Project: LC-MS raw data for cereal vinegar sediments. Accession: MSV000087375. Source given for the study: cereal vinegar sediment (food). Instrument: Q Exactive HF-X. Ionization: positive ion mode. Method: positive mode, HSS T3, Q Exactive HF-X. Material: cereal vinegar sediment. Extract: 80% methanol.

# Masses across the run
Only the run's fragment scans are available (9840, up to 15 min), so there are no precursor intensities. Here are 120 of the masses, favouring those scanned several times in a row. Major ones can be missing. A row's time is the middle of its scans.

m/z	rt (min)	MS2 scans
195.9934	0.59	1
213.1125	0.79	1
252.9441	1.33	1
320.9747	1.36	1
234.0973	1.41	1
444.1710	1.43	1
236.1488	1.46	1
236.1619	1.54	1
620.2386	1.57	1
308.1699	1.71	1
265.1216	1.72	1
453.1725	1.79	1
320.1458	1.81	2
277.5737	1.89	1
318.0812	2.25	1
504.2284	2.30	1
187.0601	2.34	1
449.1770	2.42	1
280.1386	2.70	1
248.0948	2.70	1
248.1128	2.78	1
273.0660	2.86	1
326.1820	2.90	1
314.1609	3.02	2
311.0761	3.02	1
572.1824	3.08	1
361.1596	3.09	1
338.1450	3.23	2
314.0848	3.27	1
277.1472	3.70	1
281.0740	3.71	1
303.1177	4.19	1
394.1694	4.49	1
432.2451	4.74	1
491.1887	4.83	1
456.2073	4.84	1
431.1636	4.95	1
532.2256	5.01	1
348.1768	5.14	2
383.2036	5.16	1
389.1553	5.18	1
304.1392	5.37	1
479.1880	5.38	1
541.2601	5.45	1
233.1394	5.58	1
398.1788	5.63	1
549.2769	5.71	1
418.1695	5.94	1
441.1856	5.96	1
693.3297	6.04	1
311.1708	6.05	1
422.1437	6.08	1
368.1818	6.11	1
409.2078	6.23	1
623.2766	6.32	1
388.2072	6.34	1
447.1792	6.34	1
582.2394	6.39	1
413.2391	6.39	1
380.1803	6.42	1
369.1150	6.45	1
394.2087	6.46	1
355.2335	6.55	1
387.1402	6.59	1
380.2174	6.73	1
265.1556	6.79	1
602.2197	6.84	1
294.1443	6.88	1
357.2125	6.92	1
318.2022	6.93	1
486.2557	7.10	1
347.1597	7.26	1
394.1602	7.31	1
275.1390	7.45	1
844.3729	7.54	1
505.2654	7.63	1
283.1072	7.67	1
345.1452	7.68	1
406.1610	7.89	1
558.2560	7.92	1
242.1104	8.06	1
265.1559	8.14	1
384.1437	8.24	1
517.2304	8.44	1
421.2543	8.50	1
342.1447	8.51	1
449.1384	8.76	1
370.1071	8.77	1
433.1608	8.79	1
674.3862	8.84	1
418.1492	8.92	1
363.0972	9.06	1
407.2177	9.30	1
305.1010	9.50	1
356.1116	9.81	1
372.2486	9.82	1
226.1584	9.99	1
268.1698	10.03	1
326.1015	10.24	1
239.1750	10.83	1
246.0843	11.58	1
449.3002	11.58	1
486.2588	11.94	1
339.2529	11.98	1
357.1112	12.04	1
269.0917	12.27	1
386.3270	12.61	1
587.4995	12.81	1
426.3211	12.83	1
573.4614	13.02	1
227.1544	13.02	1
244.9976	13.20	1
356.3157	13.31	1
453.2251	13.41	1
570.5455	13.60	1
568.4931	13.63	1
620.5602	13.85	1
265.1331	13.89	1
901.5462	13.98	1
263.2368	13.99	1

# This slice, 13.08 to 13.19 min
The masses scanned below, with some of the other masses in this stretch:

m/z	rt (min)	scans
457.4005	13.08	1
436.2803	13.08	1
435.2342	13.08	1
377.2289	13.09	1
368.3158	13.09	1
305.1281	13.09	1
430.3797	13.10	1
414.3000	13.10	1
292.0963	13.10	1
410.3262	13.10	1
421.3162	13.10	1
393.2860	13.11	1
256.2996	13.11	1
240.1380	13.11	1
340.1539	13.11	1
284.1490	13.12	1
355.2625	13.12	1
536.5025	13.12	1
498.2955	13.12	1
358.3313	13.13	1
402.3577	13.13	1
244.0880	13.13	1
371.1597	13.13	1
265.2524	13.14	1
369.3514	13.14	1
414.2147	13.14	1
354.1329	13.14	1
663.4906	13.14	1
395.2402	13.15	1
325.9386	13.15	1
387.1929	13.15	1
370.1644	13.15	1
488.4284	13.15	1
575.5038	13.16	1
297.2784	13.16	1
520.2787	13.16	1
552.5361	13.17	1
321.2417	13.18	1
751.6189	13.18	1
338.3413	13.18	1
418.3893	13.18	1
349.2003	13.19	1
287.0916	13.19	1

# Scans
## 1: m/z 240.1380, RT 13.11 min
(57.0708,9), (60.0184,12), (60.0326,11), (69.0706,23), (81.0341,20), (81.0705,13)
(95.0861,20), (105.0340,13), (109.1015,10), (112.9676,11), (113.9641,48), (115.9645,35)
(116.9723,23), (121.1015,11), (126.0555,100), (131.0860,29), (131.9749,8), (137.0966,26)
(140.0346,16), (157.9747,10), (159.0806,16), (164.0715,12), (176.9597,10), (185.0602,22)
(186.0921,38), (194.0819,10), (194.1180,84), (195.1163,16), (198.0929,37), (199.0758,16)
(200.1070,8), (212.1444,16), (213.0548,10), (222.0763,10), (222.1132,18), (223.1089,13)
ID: Ion formula probably C16H18NO+.

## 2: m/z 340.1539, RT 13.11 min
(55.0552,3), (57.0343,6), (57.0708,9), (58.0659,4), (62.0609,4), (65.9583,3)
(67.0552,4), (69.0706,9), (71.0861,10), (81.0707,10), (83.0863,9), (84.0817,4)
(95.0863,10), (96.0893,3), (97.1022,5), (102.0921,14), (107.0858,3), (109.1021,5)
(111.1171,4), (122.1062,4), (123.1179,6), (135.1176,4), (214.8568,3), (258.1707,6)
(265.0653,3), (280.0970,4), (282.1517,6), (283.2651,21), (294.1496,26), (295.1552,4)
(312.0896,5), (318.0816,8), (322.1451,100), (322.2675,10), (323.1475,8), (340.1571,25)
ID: Ion formula probably C20H22NO4+.
Assigned peaks:
- m/z 340.1571 C20H22NO4+ precursor
- m/z 322.1451 C20H20NO3+ (loss of H2O)
- m/z 294.1496 C19H20NO2+ (loss of CH2O2)
- m/z 135.1176 C10H15+
- m/z 123.1179 C9H15+
- m/z 109.1021 C8H13+
- m/z 97.1022 C7H13+
- m/z 95.0863 C7H11+
- m/z 83.0863 C6H11+
- m/z 81.0707 C6H9+
- m/z 71.0861 C5H11+
- m/z 69.0706 C5H9+
- m/z 57.0708 C4H9+
- m/z 57.0343 C3H5O+

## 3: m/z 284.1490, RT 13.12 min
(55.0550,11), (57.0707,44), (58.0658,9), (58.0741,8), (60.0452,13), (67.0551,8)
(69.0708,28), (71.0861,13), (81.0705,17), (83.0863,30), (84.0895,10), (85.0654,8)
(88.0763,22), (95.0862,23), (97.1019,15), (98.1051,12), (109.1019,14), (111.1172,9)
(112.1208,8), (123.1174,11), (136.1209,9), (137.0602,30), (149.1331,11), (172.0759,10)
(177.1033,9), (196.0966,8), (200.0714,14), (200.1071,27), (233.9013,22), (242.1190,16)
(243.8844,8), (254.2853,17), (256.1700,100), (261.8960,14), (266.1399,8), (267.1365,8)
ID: Ion formula probably C14H22NO5+.
Assigned peaks:
- m/z 266.1399 C14H20NO4+ (loss of H2O)
- m/z 200.1071 C13H14NO+
- m/z 200.0714 C12H10NO2+
- m/z 172.0759 C11H10NO+
- m/z 149.1331 C11H17+ (loss of C3H5NO5)
- m/z 137.0602 C8H9O2+ (loss of C6H13NO3)
- m/z 123.1174 C9H15+ (loss of C5H7NO5)
- m/z 111.1172 C8H15+ (loss of C6H7NO5)
- m/z 109.1019 C8H13+ (loss of C6H9NO5)
- m/z 97.1019 C7H13+ (loss of C7H9NO5)
- m/z 95.0862 C7H11+ (loss of C7H11NO5)
- m/z 88.0763 C4H10NO+ (loss of C10H12O4)
- m/z 85.0654 C5H9O+ (loss of C9H13NO4)
- m/z 83.0863 C6H11+
- m/z 81.0705 C6H9+
- m/z 71.0861 C5H11+
- m/z 69.0708 C5H9+
- m/z 67.0551 C5H7+
- m/z 60.0452 C2H6NO+
- m/z 58.0658 C3H8N+
- m/z 57.0707 C4H9+
- m/z 55.0550 C4H7+

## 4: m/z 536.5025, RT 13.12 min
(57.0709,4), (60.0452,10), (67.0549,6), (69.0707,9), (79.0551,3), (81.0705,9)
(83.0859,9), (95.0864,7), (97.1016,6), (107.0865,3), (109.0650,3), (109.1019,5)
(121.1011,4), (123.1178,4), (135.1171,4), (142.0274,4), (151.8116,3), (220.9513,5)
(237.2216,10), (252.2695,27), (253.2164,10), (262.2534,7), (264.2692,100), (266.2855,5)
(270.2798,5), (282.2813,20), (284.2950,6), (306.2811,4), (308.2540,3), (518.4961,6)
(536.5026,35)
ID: Lipid: Cer 18:1;O2/16:1 (C34H65NO3, [M+H]+).
Assigned peaks:
- m/z 536.5026 C34H66NO3+ precursor
- m/z 518.4961 C34H64NO2+ (loss of H2O)
- m/z 306.2811 C20H36NO+
- m/z 282.2813 C18H36NO+
- m/z 270.2798 C17H36NO+
- m/z 266.2855 C18H36N+
- m/z 264.2692 C18H34N+
- m/z 262.2534 C18H32N+
- m/z 253.2164 C16H29O2+
- m/z 252.2695 C17H34N+
- m/z 237.2216 C16H29O+
- m/z 123.1178 C9H15+
- m/z 121.1011 C9H13+
- m/z 109.1019 C8H13+
- m/z 97.1016 C7H13+
- m/z 95.0864 C7H11+
- m/z 83.0859 C6H11+
- m/z 81.0705 C6H9+
- m/z 69.0707 C5H9+
- m/z 67.0549 C5H7+
- m/z 60.0452 C2H6NO+

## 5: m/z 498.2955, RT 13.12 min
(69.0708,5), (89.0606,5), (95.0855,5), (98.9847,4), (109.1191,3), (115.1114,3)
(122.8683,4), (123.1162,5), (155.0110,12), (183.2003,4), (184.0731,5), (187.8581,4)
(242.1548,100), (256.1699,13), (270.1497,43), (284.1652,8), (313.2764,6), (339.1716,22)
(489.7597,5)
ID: Formula candidates: C28H40N3O5+, score 0.13.

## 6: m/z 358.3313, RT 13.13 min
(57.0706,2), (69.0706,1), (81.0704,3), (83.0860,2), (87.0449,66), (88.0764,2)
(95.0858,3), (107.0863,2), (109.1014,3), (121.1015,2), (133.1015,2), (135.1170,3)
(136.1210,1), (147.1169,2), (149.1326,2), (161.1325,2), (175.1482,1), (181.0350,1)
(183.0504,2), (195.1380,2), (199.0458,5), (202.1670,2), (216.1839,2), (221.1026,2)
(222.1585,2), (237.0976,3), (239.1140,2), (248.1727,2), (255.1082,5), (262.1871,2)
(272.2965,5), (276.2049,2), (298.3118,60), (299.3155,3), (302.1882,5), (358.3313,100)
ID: Ion formula probably C21H44NO3+.
Assigned peaks:
- m/z 358.3313 C21H44NO3+ precursor
- m/z 298.3118 C19H40NO+ (loss of C2H4O2)
- m/z 272.2965 C17H38NO+ (loss of C4H6O2)
- m/z 109.1014 C8H13+
- m/z 95.0858 C7H11+
- m/z 87.0449 C4H7O2+

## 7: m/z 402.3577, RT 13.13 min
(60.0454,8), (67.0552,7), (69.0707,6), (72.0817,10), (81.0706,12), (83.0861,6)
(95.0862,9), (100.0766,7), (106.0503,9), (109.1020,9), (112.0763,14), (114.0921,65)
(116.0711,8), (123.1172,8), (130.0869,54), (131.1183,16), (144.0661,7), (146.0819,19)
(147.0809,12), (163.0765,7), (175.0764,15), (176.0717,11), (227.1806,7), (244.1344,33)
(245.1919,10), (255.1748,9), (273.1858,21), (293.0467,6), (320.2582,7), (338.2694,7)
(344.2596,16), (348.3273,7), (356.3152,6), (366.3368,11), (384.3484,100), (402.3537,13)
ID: Ion C23H48NO4+, likely [M+H]+ of C23H47NO4; structure open.
Assigned peaks:
- m/z 384.3484 C23H46NO3+ (loss of H2O)
- m/z 348.3273 C23H42NO+ (loss of 3 H2O)
- m/z 147.0809 C10H11O+
- m/z 146.0819 C6H12NO3+
- m/z 144.0661 C6H10NO3+
- m/z 130.0869 C6H12NO2+
- m/z 123.1172 C9H15+
- m/z 116.0711 C5H10NO2+
- m/z 114.0921 C6H12NO+
- m/z 112.0763 C6H10NO+
- m/z 109.1020 C8H13+
- m/z 106.0503 C3H8NO3+
- m/z 100.0766 C5H10NO+
- m/z 95.0862 C7H11+
- m/z 83.0861 C6H11+
- m/z 81.0706 C6H9+
- m/z 72.0817 C4H10N+
- m/z 69.0707 C5H9+
- m/z 67.0552 C5H7+
- m/z 60.0454 C2H6NO+

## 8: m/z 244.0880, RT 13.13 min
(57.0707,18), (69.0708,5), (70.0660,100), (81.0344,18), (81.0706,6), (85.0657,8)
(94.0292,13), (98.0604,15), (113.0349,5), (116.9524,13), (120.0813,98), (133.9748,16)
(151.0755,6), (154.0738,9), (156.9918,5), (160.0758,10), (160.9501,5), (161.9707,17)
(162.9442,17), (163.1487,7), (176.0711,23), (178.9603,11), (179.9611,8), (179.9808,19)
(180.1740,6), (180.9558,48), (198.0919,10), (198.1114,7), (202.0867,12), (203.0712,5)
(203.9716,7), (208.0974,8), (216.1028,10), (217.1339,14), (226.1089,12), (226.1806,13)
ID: Low-mass fragments fit 113.0349 C4H5N2O2+.

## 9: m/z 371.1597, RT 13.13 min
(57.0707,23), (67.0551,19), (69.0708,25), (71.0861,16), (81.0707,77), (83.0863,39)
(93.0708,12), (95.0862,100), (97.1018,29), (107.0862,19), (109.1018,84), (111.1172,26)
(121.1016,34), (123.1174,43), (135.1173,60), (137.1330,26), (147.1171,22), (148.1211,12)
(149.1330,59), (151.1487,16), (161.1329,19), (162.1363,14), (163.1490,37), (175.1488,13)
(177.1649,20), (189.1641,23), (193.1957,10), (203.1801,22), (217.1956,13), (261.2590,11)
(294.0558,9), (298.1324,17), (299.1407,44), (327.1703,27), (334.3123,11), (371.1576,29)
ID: Formula candidates: C20H23N2O5+, score 0.63. If right, neutral C20H22N2O5, [M+H]+. Under C20H23N2O5+: peaks explained: 299.1407 C17H19N2O3+, 175.1488 C13H19+, 163.1490 C12H19+, 161.1329 C12H17+, 149.1330 C11H17+, 147.1171 C11H15+, 137.1330 C10H17+, 135.1173 C10H15+, 123.1174 C9H15+, 121.1016 C9H13+, 111.1172 C8H15+, 109.1018 C8H13+, 107.0862 C8H11+, 97.1018 C7H13+, 95.0862 C7H11+, 93.0708 C7H9+, 83.0863 C6H11+, 81.0707 C6H9+, 71.0861 C5H11+, 69.0708 C5H9+, 67.0551 C5H7+, 57.0707 C4H9+.

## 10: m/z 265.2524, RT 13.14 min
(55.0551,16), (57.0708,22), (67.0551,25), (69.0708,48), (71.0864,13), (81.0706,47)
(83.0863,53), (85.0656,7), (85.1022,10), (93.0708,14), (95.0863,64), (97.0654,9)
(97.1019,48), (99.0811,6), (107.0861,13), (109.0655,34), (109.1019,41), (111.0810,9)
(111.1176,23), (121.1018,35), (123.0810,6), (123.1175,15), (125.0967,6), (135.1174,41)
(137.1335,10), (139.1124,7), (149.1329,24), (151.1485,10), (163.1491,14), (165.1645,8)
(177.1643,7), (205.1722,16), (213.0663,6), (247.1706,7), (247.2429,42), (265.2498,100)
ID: Precursor loses H2O to 247.2429. Low-mass fragments fit 165.1645 C12H21+, 163.1491 C12H19+, 151.1485 C11H19+, 149.1329 C11H17+, 139.1124 C9H15O+, 137.1335 C10H17+, 135.1174 C10H15+, 125.0967 C8H13O+, 123.1175 C9H15+, 123.0810 C8H11O+, 121.1018 C9H13+, 111.1176 C8H15+, 111.0810 C7H11O+, 109.1019 C8H13+, 109.0655 C7H9O+, 107.0861 C8H11+, 99.0811 C6H11O+, 97.1019 C7H13+, 97.0654 C6H9O+, 95.0863 C7H11+, 93.0708 C7H9+, 85.0656 C5H9O+, 83.0863 C6H11+, 81.0706 C6H9+, 71.0864 C5H11+.

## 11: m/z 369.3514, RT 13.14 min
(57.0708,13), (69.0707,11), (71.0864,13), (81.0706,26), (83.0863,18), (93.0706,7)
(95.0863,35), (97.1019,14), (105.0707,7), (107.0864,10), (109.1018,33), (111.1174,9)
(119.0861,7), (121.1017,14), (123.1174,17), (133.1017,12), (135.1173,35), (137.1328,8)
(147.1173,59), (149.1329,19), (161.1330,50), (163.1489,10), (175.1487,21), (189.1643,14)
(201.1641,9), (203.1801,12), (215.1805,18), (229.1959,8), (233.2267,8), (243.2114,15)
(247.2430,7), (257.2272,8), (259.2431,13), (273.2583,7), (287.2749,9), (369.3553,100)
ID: Ion formula C27H45+; adduct and structure open. Likely class: Steroids and steroid derivatives.
Assigned peaks:
- m/z 369.3553 C27H45+ precursor
- m/z 287.2749 C21H35+ (loss of C6H10)
- m/z 273.2583 C20H33+ (loss of C7H12)
- m/z 259.2431 C19H31+ (loss of C8H14)
- m/z 257.2272 C19H29+ (loss of C8H16)
- m/z 247.2430 C18H31+ (loss of C9H14)
- m/z 243.2114 C18H27+ (loss of C9H18)
- m/z 233.2267 C17H29+ (loss of C10H16)
- m/z 229.1959 C17H25+ (loss of C10H20)
- m/z 215.1805 C16H23+ (loss of C11H22)
- m/z 203.1801 C15H23+ (loss of C12H22)
- m/z 201.1641 C15H21+ (loss of C12H24)
- m/z 189.1643 C14H21+ (loss of C13H24)
- m/z 175.1487 C13H19+ (loss of C14H26)
- m/z 163.1489 C12H19+
- m/z 161.1330 C12H17+
- m/z 149.1329 C11H17+
- m/z 147.1173 C11H15+
- m/z 137.1328 C10H17+
- m/z 135.1173 C10H15+
- m/z 133.1017 C10H13+
- m/z 123.1174 C9H15+
- m/z 121.1017 C9H13+
- m/z 119.0861 C9H11+
- m/z 111.1174 C8H15+
- m/z 109.1018 C8H13+
- m/z 107.0864 C8H11+
- m/z 105.0707 C8H9+
- m/z 97.1019 C7H13+
- m/z 95.0863 C7H11+
- m/z 93.0706 C7H9+
- m/z 83.0863 C6H11+
- m/z 81.0706 C6H9+
- m/z 71.0864 C5H11+
- m/z 69.0707 C5H9+
- m/z 57.0708 C4H9+

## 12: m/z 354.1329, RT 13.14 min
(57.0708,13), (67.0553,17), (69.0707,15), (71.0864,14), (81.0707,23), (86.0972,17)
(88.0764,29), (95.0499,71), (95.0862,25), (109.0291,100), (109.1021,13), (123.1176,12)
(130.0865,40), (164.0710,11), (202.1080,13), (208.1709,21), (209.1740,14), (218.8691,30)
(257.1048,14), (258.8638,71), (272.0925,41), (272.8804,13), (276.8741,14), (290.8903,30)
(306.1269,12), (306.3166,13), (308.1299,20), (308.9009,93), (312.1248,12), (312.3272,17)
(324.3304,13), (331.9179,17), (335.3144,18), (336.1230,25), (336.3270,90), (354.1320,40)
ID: Precursor loses H2O to 336.1230, C2H2O to 312.1248, CH2O2 to 308.1299. Low-mass fragments fit 130.0865 C6H12NO2+, 123.1176 C9H15+, 109.1021 C8H13+, 109.0291 C6H5O2+, 95.0862 C7H11+, 95.0499 C6H7O+, 88.0764 C4H10NO+, 86.0972 C5H12N+, 81.0707 C6H9+, 69.0707 C5H9+.

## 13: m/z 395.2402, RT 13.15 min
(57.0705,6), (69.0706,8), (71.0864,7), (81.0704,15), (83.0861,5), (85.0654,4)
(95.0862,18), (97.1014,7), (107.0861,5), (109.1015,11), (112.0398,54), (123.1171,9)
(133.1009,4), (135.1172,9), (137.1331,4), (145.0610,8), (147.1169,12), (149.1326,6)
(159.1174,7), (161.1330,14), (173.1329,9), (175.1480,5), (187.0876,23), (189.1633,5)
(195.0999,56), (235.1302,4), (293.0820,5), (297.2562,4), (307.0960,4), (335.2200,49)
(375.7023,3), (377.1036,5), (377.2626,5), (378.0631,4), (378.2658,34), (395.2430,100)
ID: Ion C20H36NaO6+, likely [M+Na]+ of C20H36O6; structure open.
Assigned peaks:
- m/z 395.2430 C20H36NaO6+ precursor
- m/z 335.2200 C18H32NaO4+ (loss of C2H4O2)
- m/z 195.0999 C9H16NaO3+
- m/z 175.1480 C13H19+
- m/z 173.1329 C13H17+
- m/z 161.1330 C12H17+
- m/z 159.1174 C12H15+
- m/z 149.1326 C11H17+
- m/z 147.1169 C11H15+
- m/z 137.1331 C10H17+
- m/z 135.1172 C10H15+
- m/z 133.1009 C10H13+
- m/z 123.1171 C9H15+
- m/z 109.1015 C8H13+
- m/z 107.0861 C8H11+
- m/z 97.1014 C7H13+
- m/z 95.0862 C7H11+
- m/z 85.0654 C5H9O+
- m/z 83.0861 C6H11+
- m/z 81.0704 C6H9+
- m/z 71.0864 C5H11+
- m/z 69.0706 C5H9+
- m/z 57.0705 C4H9+

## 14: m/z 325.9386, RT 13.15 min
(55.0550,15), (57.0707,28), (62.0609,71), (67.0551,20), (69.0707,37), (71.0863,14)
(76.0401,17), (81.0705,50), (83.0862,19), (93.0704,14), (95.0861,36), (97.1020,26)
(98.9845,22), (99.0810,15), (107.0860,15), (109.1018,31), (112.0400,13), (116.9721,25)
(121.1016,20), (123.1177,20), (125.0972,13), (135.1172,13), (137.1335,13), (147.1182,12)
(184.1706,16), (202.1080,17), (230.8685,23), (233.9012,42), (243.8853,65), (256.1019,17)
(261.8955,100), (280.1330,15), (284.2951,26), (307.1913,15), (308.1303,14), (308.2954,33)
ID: Low-mass fragments fit 125.0972 C8H13O+, 123.1177 C9H15+, 121.1016 C9H13+, 112.0400 C5H6NO2+, 109.1018 C8H13+, 107.0860 C8H11+, 99.0810 C6H11O+, 97.1020 C7H13+, 95.0861 C7H11+, 93.0704 C7H9+, 83.0862 C6H11+, 81.0705 C6H9+, 76.0401 C2H6NO2+, 71.0863 C5H11+, 69.0707 C5H9+, 67.0551 C5H7+, 55.0550 C4H7+.

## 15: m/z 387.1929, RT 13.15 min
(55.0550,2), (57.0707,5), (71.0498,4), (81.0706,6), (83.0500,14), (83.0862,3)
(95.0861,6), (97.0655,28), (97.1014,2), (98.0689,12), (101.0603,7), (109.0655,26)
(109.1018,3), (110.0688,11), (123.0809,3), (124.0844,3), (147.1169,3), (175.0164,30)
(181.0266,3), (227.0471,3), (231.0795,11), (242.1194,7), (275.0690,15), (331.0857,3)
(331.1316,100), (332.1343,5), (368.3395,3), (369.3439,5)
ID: Ion formula probably C21H27N2O5+. A better scan would help confirm this.

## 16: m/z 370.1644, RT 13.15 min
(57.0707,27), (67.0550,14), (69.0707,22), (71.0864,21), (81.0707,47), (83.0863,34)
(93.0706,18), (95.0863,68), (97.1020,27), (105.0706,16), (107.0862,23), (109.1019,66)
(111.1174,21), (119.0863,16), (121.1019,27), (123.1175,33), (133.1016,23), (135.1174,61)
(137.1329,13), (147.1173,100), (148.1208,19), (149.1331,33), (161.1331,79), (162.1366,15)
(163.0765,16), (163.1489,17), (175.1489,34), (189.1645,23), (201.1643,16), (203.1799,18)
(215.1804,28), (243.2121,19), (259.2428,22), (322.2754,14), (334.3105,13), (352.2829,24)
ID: Ion formula probably C21H24NO5+. This ion alone may not settle the call.
Assigned peaks:
- m/z 201.1643 C15H21+ (loss of C6H3NO5)
- m/z 175.1489 C13H19+ (loss of C8H5NO5)
- m/z 163.1489 C12H19+
- m/z 163.0765 C10H11O2+
- m/z 161.1331 C12H17+
- m/z 149.1331 C11H17+
- m/z 147.1173 C11H15+
- m/z 137.1329 C10H17+
- m/z 135.1174 C10H15+
- m/z 133.1016 C10H13+
- m/z 123.1175 C9H15+
- m/z 121.1019 C9H13+
- m/z 119.0863 C9H11+
- m/z 111.1174 C8H15+
- m/z 109.1019 C8H13+
- m/z 107.0862 C8H11+
- m/z 105.0706 C8H9+
- m/z 97.1020 C7H13+
- m/z 95.0863 C7H11+
- m/z 93.0706 C7H9+
- m/z 83.0863 C6H11+
- m/z 81.0707 C6H9+
- m/z 71.0864 C5H11+
- m/z 69.0707 C5H9+
- m/z 67.0550 C5H7+
- m/z 57.0707 C4H9+

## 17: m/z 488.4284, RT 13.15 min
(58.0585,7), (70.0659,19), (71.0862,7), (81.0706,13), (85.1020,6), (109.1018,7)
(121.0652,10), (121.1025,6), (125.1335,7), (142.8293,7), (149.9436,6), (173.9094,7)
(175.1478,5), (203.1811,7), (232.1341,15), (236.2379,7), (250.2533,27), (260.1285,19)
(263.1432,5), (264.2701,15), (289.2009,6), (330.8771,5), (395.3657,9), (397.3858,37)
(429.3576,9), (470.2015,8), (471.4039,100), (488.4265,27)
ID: Precursor loses NH3 to 471.4039. Low-mass fragments fit 125.1335 C9H17+, 121.0652 C8H9O+, 109.1018 C8H13+, 85.1020 C6H13+, 81.0706 C6H9+, 71.0862 C5H11+, 70.0659 C4H8N+. Formula candidates: C32H58NS+, score 0.15.

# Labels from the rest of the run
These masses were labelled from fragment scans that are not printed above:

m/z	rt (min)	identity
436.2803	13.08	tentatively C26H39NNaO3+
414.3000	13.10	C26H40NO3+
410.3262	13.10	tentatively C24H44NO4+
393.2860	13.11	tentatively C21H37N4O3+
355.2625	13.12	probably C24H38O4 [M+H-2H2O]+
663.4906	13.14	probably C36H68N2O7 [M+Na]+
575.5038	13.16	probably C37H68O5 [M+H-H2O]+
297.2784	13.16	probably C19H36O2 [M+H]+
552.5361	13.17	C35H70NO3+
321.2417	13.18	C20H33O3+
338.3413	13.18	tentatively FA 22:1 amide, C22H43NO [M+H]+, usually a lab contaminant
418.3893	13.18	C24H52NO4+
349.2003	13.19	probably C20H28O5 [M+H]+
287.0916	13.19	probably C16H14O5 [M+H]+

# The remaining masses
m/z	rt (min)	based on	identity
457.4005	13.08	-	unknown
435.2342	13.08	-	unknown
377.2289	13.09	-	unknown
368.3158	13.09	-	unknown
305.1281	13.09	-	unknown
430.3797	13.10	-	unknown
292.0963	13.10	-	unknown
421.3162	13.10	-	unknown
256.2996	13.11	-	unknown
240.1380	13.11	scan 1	tentatively C16H18NO+
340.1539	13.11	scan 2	tentatively C20H22NO4+
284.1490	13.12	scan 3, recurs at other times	tentatively C14H22NO5+ (perhaps background, or a peak's tail)
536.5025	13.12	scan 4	Cer 18:1;O2/16:1, C34H65NO3 [M+H]+
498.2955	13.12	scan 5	unknown
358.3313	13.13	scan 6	tentatively C21H44NO3+
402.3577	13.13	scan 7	probably C23H47NO4 [M+H]+
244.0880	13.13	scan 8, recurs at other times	unknown (perhaps background, or a peak's tail)
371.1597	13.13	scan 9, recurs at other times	unknown (perhaps background, or a peak's tail)
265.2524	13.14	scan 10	unknown
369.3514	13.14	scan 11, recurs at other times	C27H45+ (perhaps background, or a peak's tail)
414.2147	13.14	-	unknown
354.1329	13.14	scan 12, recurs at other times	unknown (perhaps background, or a peak's tail)
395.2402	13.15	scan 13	probably C20H36O6 [M+Na]+
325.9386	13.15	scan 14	unknown
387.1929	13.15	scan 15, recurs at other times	tentatively C21H27N2O5+ (perhaps background, or a peak's tail)
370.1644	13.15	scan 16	tentatively C21H24NO5+
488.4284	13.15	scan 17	unknown
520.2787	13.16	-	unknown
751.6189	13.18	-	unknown